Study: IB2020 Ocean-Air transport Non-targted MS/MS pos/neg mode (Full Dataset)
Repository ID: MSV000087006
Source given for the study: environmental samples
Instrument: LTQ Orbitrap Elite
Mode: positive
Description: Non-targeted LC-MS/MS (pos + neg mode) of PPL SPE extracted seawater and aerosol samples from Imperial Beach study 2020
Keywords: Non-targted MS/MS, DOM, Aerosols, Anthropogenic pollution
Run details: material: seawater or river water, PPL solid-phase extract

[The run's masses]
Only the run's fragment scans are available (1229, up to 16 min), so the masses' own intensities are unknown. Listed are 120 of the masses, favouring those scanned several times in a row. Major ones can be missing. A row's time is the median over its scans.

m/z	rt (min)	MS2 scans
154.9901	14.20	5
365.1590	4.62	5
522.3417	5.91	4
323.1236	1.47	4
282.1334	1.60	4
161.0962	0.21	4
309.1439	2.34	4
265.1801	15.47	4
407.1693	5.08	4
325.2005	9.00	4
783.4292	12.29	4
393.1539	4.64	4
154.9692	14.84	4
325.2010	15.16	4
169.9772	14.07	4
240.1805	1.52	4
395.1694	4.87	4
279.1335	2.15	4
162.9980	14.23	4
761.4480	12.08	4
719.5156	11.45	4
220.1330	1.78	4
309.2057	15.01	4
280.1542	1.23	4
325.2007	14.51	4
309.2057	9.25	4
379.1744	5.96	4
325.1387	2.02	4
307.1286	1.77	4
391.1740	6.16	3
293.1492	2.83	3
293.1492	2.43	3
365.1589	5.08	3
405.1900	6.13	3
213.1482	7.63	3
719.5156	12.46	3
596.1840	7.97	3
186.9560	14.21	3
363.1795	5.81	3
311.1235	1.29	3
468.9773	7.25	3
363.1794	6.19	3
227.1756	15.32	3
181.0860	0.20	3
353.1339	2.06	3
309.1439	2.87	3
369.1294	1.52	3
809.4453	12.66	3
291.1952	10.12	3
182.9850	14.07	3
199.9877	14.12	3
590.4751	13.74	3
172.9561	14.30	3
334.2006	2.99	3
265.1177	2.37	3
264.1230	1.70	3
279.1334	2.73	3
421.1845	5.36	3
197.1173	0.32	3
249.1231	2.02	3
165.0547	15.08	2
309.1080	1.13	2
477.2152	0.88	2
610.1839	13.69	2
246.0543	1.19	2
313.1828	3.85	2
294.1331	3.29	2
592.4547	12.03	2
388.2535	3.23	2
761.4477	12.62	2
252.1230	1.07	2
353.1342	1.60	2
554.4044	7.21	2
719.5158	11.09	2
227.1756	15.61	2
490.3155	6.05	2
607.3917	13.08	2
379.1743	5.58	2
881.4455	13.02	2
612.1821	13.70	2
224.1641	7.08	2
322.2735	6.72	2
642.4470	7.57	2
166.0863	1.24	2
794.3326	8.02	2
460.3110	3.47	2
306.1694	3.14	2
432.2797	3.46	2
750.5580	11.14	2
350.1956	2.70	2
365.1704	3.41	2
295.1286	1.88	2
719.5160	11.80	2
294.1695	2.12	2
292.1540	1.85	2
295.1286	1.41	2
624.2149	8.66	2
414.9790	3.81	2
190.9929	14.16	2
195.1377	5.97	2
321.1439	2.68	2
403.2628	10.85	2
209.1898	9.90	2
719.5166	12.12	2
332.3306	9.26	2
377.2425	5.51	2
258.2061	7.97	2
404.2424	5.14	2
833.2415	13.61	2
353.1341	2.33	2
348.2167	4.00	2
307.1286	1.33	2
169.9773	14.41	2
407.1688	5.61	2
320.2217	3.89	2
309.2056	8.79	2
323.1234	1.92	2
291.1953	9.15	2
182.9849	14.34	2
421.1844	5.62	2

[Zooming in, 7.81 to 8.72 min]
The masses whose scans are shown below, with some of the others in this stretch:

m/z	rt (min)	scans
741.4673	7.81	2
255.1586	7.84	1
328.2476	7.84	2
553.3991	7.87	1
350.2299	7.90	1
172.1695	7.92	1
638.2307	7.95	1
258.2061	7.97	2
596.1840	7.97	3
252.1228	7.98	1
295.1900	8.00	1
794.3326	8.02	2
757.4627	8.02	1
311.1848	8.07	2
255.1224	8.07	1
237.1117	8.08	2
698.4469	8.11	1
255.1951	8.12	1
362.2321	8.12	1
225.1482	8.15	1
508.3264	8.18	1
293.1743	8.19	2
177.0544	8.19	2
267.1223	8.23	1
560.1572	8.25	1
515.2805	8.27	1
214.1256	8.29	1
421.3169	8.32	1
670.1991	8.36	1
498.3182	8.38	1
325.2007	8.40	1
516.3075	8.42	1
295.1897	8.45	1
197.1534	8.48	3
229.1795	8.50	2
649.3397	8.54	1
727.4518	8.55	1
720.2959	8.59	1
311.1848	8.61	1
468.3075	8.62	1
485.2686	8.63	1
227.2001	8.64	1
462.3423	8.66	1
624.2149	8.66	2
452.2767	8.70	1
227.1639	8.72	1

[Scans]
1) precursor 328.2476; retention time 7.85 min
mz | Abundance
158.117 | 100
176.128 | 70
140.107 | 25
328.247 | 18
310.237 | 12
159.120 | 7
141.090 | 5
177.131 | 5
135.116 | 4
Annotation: [M+H]+ of C18H33NO4; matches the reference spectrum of C1CCCCCCC(=O)NC(CC(C)C)C(O)CC(=O)OC1C.
Peaks: 135.116 = C10H15+ | 140.107 = C8H14NO+ | 158.117 = C8H16NO2+ | 176.128 = C8H18NO3+ | 310.237 = C18H32NO3+ (loss of H2O) | 328.247 = C18H34NO4+ precursor

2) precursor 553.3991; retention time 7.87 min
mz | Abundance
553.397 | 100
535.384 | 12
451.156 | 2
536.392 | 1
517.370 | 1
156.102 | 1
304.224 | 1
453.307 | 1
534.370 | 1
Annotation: Ion formula probably C34H53N2O4+.

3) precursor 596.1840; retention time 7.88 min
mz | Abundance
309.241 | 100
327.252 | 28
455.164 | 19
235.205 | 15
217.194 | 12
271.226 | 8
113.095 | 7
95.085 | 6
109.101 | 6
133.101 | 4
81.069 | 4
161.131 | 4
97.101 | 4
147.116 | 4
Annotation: Precursor loses C2H8NO4P to 455.164. Fragments with one fitting formula: 113.095 C7H13O+, 109.101 C8H13+, 95.085 C7H11+. Formula candidates: C22H35N3O14P+, score 0.09. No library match.

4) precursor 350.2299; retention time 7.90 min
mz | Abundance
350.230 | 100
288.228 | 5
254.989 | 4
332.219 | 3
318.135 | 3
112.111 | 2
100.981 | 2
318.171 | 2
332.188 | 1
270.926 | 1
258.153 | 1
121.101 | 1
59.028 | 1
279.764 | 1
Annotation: Comes out with scan 1, and the two masses fit one molecule, C18H33NO4, as [M+H]+ there and [M+Na]+ here. The ion is then C18H33NNaO4+.

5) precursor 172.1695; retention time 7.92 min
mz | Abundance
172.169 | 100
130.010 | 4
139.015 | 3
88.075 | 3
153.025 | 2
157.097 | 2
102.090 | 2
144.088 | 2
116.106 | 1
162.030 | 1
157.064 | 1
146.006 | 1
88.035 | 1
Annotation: Ion formula probably C10H22NO+.

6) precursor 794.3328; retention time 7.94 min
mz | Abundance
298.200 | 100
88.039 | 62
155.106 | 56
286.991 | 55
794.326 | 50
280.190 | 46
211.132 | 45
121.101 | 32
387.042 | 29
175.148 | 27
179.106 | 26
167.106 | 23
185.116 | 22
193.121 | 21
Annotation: Fragments with one fitting formula: 155.106 C9H15O2+, 121.101 C9H13+, 88.039 C3H6NO2+. No formula scored well. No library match.

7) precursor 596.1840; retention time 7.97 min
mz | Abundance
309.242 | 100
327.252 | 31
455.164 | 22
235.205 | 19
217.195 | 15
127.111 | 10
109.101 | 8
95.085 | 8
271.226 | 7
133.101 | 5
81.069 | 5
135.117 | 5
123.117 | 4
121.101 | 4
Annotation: Precursor loses C2H8NO4P to 455.164. Fragments with one fitting formula: 133.101 C10H13+, 127.111 C8H15O+, 109.101 C8H13+, 95.085 C7H11+. No formula scored well. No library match.

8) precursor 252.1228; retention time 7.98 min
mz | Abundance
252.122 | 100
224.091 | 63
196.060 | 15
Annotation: Likely CCOC(=O)c1cc(C(=O)OCC)c(C)nc1C (C13H17NO4, [M+H]+). Confidence 0.73. Likely class: Pyridines and derivatives.
Possible structures for C13H17NO4 [M+H]+ (probability): CCOC(=O)c1cc(C(=O)OCC)c(C)nc1C 0.73 | diethyl 2-ethylpyridine-3,5-dicarboxylate, CCOC(=O)c1cnc(CC)c(C(=O)OCC)c1 0.08 | other 0.19
Peaks: 196.060 = C9H10NO4+ (loss of C4H8) | 224.091 = C11H14NO4+ (loss of C2H4) | 252.122 = C13H18NO4+ precursor

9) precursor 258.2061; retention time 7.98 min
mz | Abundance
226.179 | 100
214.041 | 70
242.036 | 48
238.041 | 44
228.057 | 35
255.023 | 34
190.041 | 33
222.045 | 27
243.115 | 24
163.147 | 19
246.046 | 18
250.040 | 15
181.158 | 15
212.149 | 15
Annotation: Composition C14H28NO3+; not identified further. A better scan would help confirm this.

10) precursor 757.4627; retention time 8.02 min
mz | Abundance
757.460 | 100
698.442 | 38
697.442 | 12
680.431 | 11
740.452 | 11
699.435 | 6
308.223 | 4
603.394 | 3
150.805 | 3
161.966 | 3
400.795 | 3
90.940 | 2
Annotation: Ion formula probably C42H65N2O10+. A better scan would help confirm this.

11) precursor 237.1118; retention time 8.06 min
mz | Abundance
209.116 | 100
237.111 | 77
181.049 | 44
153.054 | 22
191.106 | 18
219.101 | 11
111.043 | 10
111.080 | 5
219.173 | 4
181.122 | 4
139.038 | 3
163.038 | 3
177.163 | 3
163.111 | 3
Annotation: Composition C13H17O4+; not identified further. Confidence 1.00.
Peaks: 111.043 = C6H7O2+ | 111.080 = C7H11O+ | 153.054 = C8H9O3+ (loss of C5H8O) | 181.049 = C9H9O4+ (loss of C4H8) | 191.106 = C12H15O2+ (loss of CH2O2) | 209.116 = C12H17O3+ (loss of CO) | 219.101 = C13H15O3+ (loss of H2O) | 237.111 = C13H17O4+ precursor

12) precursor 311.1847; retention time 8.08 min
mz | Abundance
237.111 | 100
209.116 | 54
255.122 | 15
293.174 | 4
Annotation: Ion C17H27O5+, likely [M+H]+ of C17H26O5; structure open. Confidence 0.83.
Peaks: 209.116 = C12H17O3+ | 237.111 = C13H17O4+ (loss of C4H10O) | 255.122 = C13H19O5+ (loss of C4H8)

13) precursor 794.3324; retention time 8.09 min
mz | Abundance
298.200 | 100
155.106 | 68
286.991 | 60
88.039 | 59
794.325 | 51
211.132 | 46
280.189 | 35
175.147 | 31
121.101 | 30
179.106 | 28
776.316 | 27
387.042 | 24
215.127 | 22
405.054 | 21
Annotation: Fragments with one fitting formula: 155.106 C9H15O2+, 121.101 C9H13+, 88.039 C3H6NO2+. No formula scored well. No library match.

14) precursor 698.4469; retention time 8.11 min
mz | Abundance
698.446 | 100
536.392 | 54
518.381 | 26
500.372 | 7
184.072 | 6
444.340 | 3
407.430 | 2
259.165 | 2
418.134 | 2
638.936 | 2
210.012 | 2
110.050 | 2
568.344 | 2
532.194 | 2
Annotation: Ion formula probably C37H64NO11+. Confidence 0.57.
Peaks: 500.372 = C31H50NO4+ | 518.381 = C31H52NO5+ | 536.392 = C31H54NO6+ | 698.446 = C37H64NO11+ precursor

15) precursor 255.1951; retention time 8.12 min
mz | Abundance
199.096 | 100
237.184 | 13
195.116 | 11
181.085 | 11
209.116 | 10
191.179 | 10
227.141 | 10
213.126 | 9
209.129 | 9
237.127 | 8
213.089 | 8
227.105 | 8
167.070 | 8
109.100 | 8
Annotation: Ion formula probably C15H27O3+.

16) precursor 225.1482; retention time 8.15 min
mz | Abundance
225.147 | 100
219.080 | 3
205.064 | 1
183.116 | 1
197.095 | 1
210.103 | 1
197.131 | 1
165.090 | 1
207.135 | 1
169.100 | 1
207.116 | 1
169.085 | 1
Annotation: Composition C13H21O3+; not identified further. A better scan would help confirm this.

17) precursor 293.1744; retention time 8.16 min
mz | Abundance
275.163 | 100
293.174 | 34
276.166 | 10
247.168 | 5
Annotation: Ion C17H25O4+, likely [M+H]+ of C17H24O4; structure open. Confidence 0.86.
Peaks: 247.168 = C16H23O2+ (loss of CH2O2) | 275.163 = C17H23O3+ (loss of H2O) | 293.174 = C17H25O4+ precursor

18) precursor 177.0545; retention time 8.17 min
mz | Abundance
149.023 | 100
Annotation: Composition C10H9O3+; not identified further. Confidence 0.97.
Peaks: 149.023 = C8H5O3+ (loss of C2H4)

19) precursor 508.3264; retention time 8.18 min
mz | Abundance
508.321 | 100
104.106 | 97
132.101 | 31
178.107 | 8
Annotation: Formula candidates: C28H46NO7+, score 0.68. Assuming C28H46NO7+: assigned ions: 178.107 C7H16NO4+, 132.101 C6H14NO2+, 104.106 C5H14NO+. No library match.

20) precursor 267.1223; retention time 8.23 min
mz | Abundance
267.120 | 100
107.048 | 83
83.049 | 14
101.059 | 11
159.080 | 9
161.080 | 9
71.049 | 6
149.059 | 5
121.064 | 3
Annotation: Composition C14H19O5+; not identified further. Confidence 0.99.
Peaks: 71.049 = C4H7O+ | 83.049 = C5H7O+ | 101.059 = C5H9O2+ | 107.048 = C7H7O+ | 149.059 = C9H9O2+ | 159.080 = C11H11O+ | 161.080 = C7H13O4+ | 267.120 = C14H19O5+ precursor

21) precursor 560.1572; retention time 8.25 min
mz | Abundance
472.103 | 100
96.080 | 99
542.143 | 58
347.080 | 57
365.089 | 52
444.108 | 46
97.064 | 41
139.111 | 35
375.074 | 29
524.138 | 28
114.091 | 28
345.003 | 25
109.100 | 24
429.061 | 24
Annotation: Precursor loses H2O to 542.143. Formula candidates: C27H30NO10S+, score 0.76. The first would be C27H29NO10S as [M+H]+. Assuming C27H30NO10S+: fragments: 542.143 C27H28NO9S+, 472.103 C23H22NO8S+, 429.061 C21H17O8S+, 375.074 C15H19O9S+, 365.089 C14H21O9S+, 345.003 C16H9O7S+, 139.111 C9H15O+, 114.091 C6H12NO+, 109.100 C8H13+, 97.064 C6H9O+, 96.080 C6H10N+. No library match.

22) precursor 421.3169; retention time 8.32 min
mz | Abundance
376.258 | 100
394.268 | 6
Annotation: Precursor loses C2H7N to 376.258. Formula candidates: C23H41N4O3+, score 0.24. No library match.

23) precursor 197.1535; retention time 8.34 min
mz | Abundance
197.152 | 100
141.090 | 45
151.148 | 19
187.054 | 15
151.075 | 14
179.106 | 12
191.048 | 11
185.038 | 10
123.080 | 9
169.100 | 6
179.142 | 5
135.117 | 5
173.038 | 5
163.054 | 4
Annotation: Ion C12H21O2+, likely [M+H]+ of C12H20O2; structure open. Confidence 0.88.
Peaks: 123.080 = C8H11O+ (loss of C4H10O) | 135.117 = C10H15+ (loss of C2H6O2) | 141.090 = C8H13O2+ (loss of C4H8) | 151.148 = C11H19+ (loss of CH2O2) | 179.142 = C12H19O+ (loss of H2O) | 197.152 = C12H21O2+ precursor

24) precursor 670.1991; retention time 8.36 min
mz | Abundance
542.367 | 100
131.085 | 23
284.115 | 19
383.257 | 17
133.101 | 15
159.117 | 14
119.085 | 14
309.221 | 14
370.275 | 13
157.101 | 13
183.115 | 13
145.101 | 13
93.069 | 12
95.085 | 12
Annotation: Fragments with one fitting formula: 159.117 C12H15+, 157.101 C12H13+, 145.101 C11H13+, 133.101 C10H13+, 131.085 C10H11+, 119.085 C9H11+, 95.085 C7H11+, 93.069 C7H9+. No formula scored well. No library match.

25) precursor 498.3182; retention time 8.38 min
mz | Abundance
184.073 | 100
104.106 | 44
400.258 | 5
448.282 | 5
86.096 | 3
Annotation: A weak lead: LPC 15:0;O, C23H48NO8P, [M+H]+. Confidence 0.87.
Peaks: 104.106 = C5H14NO+ | 184.073 = C5H15NO4P+ | 400.258 = C21H39NO4P+ | 448.282 = C22H43NO6P+

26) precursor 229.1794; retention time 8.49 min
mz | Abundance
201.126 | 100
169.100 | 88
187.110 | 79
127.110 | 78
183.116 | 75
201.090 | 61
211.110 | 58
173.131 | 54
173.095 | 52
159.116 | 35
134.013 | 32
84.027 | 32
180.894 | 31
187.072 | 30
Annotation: Ion formula probably C13H25O3+.

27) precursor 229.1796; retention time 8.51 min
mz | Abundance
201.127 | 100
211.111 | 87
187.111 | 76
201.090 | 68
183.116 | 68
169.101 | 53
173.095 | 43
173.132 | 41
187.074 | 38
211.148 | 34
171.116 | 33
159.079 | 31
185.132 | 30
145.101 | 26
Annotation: Composition C13H25O3+; not identified further. A better scan would help confirm this.

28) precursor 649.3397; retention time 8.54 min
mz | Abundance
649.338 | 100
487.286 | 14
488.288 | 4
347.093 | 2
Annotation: Ion C29H54NaO14+, likely [M+Na]+ of C29H54O14; structure open. Confidence 0.98. Likely class: Glycerolipids.
Peaks: 347.093 = C12H20NaO10+ | 487.286 = C23H44NaO9+ | 649.338 = C29H54NaO14+ precursor

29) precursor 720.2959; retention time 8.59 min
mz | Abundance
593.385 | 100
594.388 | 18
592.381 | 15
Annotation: Ion formula probably C34H59BrNO6S2+. Confidence 0.60.
Peaks: 593.385 = C34H57O6S+

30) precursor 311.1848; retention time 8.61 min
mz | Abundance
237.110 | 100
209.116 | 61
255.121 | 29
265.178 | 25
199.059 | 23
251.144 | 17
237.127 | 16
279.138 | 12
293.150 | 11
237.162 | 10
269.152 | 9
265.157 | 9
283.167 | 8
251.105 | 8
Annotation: Ion formula probably C17H27O5+. Confidence 0.87.
Peaks: 199.059 = C9H11O5+ | 209.116 = C12H17O3+ | 237.110 = C13H17O4+ (loss of C4H10O) | 255.121 = C13H19O5+ (loss of C4H8) | 265.178 = C16H25O3+ (loss of CH2O2)

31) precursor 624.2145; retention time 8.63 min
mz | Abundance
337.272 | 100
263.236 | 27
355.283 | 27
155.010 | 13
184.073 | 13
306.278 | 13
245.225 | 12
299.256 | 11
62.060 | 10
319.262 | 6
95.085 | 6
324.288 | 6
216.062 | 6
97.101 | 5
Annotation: Fragments with one fitting formula: 97.101 C7H13+, 95.085 C7H11+, 62.060 C2H8NO+. No formula scored well. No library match.

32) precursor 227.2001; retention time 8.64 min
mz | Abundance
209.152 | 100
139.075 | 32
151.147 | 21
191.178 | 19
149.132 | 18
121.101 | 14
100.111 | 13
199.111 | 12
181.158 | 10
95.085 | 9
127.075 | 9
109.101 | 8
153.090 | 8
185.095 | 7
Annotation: Ion C14H27O2+, likely [M+H]+ of C14H26O2; structure open.

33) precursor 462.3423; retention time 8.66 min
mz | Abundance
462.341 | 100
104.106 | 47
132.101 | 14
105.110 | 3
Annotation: [M+H]+ of C24H47NO7; a weak lead is LDGCC 14:0, CCCCCCCCCCCCCC(=O)OCC(O)COC(OCC[N+](C)(C)C)C(=O)[O-] or something close to it. Confidence 0.63.
Peaks: 104.106 = C5H14NO+ | 132.101 = C6H14NO2+ | 462.341 = C24H48NO7+ precursor

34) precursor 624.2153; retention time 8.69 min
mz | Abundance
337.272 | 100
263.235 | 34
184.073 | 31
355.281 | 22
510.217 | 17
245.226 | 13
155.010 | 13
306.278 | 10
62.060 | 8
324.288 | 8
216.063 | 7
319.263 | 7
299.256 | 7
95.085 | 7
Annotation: Fragments with one fitting formula: 95.085 C7H11+, 62.060 C2H8NO+. No formula scored well. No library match.

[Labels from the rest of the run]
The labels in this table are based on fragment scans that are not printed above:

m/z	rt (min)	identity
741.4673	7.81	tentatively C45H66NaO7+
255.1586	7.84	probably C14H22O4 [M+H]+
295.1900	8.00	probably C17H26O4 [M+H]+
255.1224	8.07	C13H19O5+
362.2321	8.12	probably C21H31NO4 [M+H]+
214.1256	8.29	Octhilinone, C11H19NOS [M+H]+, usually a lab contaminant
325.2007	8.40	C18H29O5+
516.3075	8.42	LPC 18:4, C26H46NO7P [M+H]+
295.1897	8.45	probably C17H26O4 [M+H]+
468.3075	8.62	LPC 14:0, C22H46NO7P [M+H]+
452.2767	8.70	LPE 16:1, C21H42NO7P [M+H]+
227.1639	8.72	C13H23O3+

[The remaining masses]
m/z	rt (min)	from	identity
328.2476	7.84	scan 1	putatively CC(C)CC1NC(=O)CCCCCCCC(C)OC(=O)CC1O, C18H33NO4 [M+H]+
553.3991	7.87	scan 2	tentatively C34H53N2O4+
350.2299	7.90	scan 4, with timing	probably [M+Na]+ of the molecule that gives 328.2476 (putatively CC(C)CC1NC(=O)CCCCCCCC(C)OC(=O)CC1O)
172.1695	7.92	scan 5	tentatively C10H22NO+
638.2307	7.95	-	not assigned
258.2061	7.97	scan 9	probably C14H28NO3+
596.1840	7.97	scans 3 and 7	not assigned
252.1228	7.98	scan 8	likely CCOC(=O)c1cc(C(=O)OCC)c(C)nc1C, C13H17NO4 [M+H]+
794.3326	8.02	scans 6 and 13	not assigned
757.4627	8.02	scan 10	tentatively C42H65N2O10+
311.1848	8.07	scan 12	probably C17H26O5 [M+H]+
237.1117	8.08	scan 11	C13H17O4+
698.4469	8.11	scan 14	tentatively C37H64NO11+
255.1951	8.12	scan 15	tentatively C15H27O3+
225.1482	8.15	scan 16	probably C13H21O3+
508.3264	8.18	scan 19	not assigned
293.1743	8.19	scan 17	probably C17H24O4 [M+H]+
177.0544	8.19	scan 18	C10H9O3+
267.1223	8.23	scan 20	C14H19O5+
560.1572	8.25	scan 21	not assigned
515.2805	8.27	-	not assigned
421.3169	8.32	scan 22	not assigned
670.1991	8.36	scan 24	not assigned
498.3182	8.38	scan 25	tentatively LPC 15:0;O, C23H48NO8P [M+H]+
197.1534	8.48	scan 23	probably C12H20O2 [M+H]+
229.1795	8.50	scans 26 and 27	tentatively C13H25O3+
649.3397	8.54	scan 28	probably C29H54O14 [M+Na]+
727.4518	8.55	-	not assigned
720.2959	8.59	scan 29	tentatively C34H59BrNO6S2+
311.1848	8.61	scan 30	tentatively C17H27O5+
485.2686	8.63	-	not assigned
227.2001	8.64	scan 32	probably C14H26O2 [M+H]+
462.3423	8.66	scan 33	tentatively LDGCC 14:0 or an isomer, C24H47NO7 [M+H]+
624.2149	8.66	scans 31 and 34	not assigned

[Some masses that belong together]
- At 7.84 min, 2 masses probably come from one molecule, putatively CC(C)CC1NC(=O)CCCCCCCC(C)OC(=O)CC1O (C18H33NO4): 328.2476 [M+H]+ and 350.2299 [M+Na]+.